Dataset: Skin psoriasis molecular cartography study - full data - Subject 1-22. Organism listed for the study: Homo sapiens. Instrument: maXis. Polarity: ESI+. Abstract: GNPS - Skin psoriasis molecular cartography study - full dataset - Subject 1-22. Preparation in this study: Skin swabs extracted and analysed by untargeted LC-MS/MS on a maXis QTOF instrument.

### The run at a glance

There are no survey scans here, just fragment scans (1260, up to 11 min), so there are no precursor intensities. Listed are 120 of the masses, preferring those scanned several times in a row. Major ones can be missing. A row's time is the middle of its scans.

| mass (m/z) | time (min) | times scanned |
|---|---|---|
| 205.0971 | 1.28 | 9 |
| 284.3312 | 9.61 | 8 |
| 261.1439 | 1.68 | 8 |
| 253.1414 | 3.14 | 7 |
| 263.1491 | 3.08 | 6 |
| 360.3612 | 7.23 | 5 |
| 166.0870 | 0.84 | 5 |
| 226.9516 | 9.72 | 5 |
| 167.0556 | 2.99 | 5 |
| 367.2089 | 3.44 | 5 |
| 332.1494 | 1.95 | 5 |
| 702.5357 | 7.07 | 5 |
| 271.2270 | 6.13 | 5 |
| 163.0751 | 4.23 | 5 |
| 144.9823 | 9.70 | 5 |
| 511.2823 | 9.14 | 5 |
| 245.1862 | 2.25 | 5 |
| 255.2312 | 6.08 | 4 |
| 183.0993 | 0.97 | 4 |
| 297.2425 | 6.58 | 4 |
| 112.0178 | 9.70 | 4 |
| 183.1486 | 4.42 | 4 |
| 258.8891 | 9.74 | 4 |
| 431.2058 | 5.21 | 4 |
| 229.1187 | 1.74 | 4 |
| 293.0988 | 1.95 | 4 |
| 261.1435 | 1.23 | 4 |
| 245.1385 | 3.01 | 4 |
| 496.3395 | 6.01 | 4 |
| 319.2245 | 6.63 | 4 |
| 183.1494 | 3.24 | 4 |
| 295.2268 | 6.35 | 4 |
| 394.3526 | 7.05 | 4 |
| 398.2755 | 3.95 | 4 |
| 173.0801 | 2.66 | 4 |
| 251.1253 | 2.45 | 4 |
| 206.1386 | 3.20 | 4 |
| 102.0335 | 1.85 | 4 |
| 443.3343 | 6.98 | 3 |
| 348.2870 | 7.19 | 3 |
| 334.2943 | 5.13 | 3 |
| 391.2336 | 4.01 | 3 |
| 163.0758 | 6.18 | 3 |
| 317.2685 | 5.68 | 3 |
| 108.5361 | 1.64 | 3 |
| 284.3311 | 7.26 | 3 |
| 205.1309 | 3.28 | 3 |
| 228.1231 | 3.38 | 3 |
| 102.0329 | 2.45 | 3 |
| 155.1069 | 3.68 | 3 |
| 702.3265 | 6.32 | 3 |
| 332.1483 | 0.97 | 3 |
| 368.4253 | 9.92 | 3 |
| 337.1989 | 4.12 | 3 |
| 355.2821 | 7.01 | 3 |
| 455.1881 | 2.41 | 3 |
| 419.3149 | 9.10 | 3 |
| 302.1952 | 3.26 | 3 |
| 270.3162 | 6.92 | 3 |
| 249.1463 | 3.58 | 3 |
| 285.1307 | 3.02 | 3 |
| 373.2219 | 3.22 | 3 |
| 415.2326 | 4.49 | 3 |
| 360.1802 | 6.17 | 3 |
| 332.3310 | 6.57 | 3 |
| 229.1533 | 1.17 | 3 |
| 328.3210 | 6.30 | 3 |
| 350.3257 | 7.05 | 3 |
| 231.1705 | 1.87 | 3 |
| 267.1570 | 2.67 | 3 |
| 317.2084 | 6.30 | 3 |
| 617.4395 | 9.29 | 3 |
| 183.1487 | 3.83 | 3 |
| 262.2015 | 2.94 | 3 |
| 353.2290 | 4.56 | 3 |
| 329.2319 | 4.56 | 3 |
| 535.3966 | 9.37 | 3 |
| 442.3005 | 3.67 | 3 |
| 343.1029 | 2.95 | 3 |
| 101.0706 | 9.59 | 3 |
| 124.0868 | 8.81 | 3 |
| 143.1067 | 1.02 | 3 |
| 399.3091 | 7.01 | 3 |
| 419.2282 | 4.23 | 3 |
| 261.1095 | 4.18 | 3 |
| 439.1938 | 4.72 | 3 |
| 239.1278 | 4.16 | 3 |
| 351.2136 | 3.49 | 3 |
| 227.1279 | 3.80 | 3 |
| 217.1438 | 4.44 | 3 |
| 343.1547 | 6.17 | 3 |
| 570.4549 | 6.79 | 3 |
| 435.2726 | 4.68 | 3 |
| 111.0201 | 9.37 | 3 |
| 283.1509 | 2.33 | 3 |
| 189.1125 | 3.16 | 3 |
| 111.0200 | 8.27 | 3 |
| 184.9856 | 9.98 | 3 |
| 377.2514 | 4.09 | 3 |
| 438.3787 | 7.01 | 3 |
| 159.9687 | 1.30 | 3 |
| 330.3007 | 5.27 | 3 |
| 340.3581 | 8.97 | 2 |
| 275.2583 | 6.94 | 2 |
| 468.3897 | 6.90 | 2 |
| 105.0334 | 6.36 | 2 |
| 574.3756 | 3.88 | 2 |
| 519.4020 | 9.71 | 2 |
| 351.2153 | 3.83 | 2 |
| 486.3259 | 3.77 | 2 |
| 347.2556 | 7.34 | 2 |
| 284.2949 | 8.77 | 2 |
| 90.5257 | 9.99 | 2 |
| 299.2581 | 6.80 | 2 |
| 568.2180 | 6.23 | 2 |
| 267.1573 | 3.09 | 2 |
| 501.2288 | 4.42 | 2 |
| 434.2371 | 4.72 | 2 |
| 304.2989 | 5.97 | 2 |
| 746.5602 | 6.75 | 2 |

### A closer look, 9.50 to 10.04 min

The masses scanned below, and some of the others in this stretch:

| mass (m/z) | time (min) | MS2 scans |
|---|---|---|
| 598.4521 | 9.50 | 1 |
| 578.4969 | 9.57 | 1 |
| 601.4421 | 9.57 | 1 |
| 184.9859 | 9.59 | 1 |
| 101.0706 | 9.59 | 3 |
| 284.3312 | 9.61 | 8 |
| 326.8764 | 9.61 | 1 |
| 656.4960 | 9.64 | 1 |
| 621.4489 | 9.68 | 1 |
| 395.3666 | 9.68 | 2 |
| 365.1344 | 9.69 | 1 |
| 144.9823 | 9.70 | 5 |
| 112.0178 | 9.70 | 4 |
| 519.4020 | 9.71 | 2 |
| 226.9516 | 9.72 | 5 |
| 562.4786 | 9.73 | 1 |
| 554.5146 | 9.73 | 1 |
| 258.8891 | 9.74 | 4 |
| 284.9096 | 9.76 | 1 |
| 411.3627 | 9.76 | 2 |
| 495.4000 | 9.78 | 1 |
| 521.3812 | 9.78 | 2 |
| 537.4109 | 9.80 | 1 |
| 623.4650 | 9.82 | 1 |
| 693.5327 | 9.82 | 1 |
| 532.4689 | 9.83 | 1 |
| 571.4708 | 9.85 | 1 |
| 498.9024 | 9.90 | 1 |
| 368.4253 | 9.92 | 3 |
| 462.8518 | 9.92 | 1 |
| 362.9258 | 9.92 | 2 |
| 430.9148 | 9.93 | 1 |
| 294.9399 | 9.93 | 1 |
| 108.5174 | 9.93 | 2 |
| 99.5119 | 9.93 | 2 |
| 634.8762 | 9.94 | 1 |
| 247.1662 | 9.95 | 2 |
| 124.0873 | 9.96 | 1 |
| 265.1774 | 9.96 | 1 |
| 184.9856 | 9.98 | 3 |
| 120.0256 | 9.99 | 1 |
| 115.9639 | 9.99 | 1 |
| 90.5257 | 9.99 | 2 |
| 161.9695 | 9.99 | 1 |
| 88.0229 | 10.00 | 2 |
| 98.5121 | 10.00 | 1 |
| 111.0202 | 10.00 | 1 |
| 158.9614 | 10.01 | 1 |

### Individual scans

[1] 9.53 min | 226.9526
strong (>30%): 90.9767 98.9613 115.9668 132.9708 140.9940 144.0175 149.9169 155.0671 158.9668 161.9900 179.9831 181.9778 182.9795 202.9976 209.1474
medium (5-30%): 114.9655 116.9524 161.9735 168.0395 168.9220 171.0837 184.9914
Reads as salt cluster ion. This scan alone may not settle the call. Confidence 0.70.

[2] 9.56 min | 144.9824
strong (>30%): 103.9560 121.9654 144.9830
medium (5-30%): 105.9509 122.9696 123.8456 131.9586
Reads as inorganic or metal-containing ion. Confidence 0.80.

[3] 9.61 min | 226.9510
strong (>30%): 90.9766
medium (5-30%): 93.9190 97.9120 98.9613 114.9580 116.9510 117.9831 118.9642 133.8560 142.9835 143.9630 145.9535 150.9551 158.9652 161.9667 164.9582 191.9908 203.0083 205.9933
Reads as salt cluster ion. This scan alone may not settle the call. Confidence 0.95.

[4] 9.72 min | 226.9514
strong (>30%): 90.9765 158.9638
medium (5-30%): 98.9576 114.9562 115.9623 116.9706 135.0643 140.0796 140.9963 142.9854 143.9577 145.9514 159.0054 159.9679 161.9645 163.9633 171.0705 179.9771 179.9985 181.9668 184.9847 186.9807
Reads as salt cluster ion. This scan alone may not settle the call. Confidence 0.95.

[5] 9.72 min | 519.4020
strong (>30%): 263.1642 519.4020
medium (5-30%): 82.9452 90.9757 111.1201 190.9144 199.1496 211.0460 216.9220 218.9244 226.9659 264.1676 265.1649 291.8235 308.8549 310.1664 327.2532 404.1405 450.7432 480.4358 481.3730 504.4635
Best ion formula, uncertain: C32H55O5+. This scan alone may not settle the call.

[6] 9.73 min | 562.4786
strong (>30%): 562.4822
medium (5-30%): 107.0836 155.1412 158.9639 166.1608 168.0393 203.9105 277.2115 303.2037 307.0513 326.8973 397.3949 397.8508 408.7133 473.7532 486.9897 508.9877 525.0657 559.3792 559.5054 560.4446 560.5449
The ion is C33H65NNaO4+. Another ion of the same compound would help confirm this.

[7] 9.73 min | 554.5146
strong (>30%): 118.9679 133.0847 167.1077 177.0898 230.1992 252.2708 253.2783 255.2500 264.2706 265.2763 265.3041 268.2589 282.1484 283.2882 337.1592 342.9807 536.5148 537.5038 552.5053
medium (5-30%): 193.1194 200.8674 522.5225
Best ion formula, uncertain: C34H68NO4+. Much of the strong signal is not assigned to this ion.

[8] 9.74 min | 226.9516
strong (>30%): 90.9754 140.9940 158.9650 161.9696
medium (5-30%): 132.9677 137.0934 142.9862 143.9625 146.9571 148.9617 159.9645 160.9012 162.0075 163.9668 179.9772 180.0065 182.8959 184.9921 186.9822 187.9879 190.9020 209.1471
Reads as salt cluster ion. This scan alone may not settle the call. Confidence 0.95.

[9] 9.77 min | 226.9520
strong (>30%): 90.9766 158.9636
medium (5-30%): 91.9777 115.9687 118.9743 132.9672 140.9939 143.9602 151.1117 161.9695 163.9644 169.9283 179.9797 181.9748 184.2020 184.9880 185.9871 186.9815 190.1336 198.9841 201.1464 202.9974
Reads as salt cluster ion. This scan alone may not settle the call. Confidence 0.70.

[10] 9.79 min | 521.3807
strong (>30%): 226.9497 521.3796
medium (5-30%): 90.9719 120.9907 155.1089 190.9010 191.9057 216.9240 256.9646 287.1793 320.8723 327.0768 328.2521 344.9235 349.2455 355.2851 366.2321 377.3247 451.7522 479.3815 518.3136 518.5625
Best ion formula, uncertain: C29H54NaO6+. Another ion of the same compound would help confirm this. Much of the strong signal is not assigned to this ion.

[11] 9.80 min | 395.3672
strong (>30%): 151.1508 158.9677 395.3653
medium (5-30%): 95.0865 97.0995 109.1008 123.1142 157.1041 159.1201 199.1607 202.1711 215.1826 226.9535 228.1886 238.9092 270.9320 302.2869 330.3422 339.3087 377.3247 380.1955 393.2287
Fragments with one fitting formula: 109.1008 C8H13+, 95.0865 C7H11+. No confident formula. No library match.

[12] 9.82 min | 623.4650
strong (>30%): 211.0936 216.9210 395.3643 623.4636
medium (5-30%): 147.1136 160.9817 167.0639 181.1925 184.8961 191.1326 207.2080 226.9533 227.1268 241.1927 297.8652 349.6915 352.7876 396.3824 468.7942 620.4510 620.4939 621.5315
Best ion formula, uncertain: C38H64NaO5+. Another ion of the same compound would help confirm this. Much of the strong signal is not assigned to this ion.

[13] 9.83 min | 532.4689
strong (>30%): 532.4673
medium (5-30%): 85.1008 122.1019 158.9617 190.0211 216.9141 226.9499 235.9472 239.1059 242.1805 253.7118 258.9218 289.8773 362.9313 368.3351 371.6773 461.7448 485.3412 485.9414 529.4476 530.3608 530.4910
The ion is C32H63NNaO3+. Another ion of the same compound would help confirm this.

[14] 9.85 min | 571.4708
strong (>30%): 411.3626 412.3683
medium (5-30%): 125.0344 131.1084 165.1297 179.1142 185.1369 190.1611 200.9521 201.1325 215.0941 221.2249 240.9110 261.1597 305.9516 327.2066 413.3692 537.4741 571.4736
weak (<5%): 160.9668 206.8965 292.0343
Best ion formula, uncertain: C37H63O4+. This scan alone may not settle the call. Confidence 0.77.
Peak formulas, by exact mass:
  571.4736 C37H63O4+ (precursor)
  411.3626 C29H47O+ loss of C8H16O3
  221.2249 C16H29+

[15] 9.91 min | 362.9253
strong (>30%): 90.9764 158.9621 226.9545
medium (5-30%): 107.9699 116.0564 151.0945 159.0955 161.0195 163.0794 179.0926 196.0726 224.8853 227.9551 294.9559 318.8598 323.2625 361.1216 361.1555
Reads as salt cluster ion. This scan alone may not settle the call. Confidence 0.78.

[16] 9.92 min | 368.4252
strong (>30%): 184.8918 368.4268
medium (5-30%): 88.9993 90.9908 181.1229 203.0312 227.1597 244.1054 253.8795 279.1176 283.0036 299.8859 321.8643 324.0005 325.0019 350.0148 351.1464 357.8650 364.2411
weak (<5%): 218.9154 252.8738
Best ion formula, uncertain: C25H54N+. This scan alone may not settle the call. Much of the strong signal is not assigned to this ion.

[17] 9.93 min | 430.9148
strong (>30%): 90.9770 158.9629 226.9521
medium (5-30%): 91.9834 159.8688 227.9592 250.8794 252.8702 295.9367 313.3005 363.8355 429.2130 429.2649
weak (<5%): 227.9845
Reads as salt cluster ion. Confidence 0.80.

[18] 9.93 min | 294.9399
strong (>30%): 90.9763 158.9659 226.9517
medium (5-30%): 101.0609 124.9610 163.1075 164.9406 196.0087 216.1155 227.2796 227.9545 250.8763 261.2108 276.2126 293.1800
Reads as salt cluster ion. Confidence 0.80.

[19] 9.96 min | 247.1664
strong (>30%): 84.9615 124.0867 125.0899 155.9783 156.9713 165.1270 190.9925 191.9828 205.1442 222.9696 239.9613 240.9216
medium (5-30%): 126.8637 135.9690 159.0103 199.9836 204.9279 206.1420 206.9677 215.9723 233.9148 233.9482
Best ion formula, uncertain: C12H19N6+. This scan alone may not settle the call. Much of the strong signal is not assigned to this ion.

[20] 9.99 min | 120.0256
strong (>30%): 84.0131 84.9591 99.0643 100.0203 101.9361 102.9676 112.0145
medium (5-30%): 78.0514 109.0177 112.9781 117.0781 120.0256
Reads as inorganic or metal-containing ion. This scan alone may not settle the call. Confidence 0.64.

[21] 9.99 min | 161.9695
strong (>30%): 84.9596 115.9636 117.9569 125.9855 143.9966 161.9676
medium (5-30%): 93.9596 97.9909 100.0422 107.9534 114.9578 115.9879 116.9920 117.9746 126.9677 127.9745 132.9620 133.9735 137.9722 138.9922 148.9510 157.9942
Reads as inorganic or metal-containing ion. Confidence 0.80.

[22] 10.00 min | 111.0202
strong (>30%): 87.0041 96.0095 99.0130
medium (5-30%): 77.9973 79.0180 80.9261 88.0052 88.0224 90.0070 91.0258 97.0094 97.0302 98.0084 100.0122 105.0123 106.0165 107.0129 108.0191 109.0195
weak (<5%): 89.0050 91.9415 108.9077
Best ion formula, uncertain: C2H8O3P+. This scan alone may not settle the call. Much of the strong signal is not assigned to this ion.

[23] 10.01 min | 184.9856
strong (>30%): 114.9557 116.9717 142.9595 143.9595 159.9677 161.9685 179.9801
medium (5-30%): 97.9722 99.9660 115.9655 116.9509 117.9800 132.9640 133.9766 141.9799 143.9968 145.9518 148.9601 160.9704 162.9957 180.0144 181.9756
Reads as inorganic or metal-containing ion. This scan alone may not settle the call. Confidence 0.78.

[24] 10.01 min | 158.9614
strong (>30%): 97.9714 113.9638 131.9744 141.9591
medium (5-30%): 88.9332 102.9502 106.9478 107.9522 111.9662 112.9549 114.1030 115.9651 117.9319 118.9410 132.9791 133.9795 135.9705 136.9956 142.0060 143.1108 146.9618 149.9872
Neutral losses: CH2O2 to 112.9549. No confident formula. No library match.

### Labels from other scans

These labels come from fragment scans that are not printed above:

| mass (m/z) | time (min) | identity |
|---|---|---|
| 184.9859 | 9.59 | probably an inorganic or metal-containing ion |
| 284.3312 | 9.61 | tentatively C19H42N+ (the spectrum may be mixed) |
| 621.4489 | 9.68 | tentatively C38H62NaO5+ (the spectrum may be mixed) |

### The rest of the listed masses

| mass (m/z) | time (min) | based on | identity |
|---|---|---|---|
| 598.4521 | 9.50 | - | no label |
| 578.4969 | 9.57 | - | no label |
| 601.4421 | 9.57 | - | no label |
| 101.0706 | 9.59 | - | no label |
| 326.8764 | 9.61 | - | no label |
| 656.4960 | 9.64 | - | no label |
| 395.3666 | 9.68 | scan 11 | no label |
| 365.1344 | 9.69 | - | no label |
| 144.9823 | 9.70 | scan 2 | probably an inorganic or metal-containing ion |
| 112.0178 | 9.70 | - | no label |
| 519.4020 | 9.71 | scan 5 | tentatively C32H55O5+ |
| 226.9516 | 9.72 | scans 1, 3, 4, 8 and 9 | probably a salt cluster ion |
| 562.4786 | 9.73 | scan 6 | probably C33H65NNaO4+ |
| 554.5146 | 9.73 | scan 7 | tentatively C34H68NO4+ (the spectrum may be mixed) |
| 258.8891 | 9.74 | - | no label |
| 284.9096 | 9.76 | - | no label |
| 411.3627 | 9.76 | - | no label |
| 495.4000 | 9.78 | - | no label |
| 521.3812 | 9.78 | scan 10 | tentatively C29H54NaO6+ (the spectrum may be mixed) |
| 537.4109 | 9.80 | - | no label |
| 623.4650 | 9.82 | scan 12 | tentatively C38H64NaO5+ (the spectrum may be mixed) |
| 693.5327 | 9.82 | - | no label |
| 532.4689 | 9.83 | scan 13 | probably C32H63NNaO3+ |
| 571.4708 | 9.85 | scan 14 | tentatively C37H63O4+ |
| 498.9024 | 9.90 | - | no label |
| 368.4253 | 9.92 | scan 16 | tentatively C25H54N+ (the spectrum may be mixed) |
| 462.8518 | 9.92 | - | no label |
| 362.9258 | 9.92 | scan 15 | probably a salt cluster ion |
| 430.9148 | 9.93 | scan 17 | probably a salt cluster ion |
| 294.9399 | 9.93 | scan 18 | probably a salt cluster ion |
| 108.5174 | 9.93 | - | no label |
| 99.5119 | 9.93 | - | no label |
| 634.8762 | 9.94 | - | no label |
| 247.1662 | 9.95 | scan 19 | tentatively C12H19N6+ (the spectrum may be mixed) |
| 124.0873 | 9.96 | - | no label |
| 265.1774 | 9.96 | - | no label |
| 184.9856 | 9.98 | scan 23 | probably an inorganic or metal-containing ion |
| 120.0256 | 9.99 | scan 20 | probably an inorganic or metal-containing ion |
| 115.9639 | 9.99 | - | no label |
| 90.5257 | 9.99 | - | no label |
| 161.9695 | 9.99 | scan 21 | probably an inorganic or metal-containing ion |
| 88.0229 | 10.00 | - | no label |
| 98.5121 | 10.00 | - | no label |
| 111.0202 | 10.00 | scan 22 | tentatively C2H8O3P+ (the spectrum may be mixed) |
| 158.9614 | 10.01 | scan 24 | no label |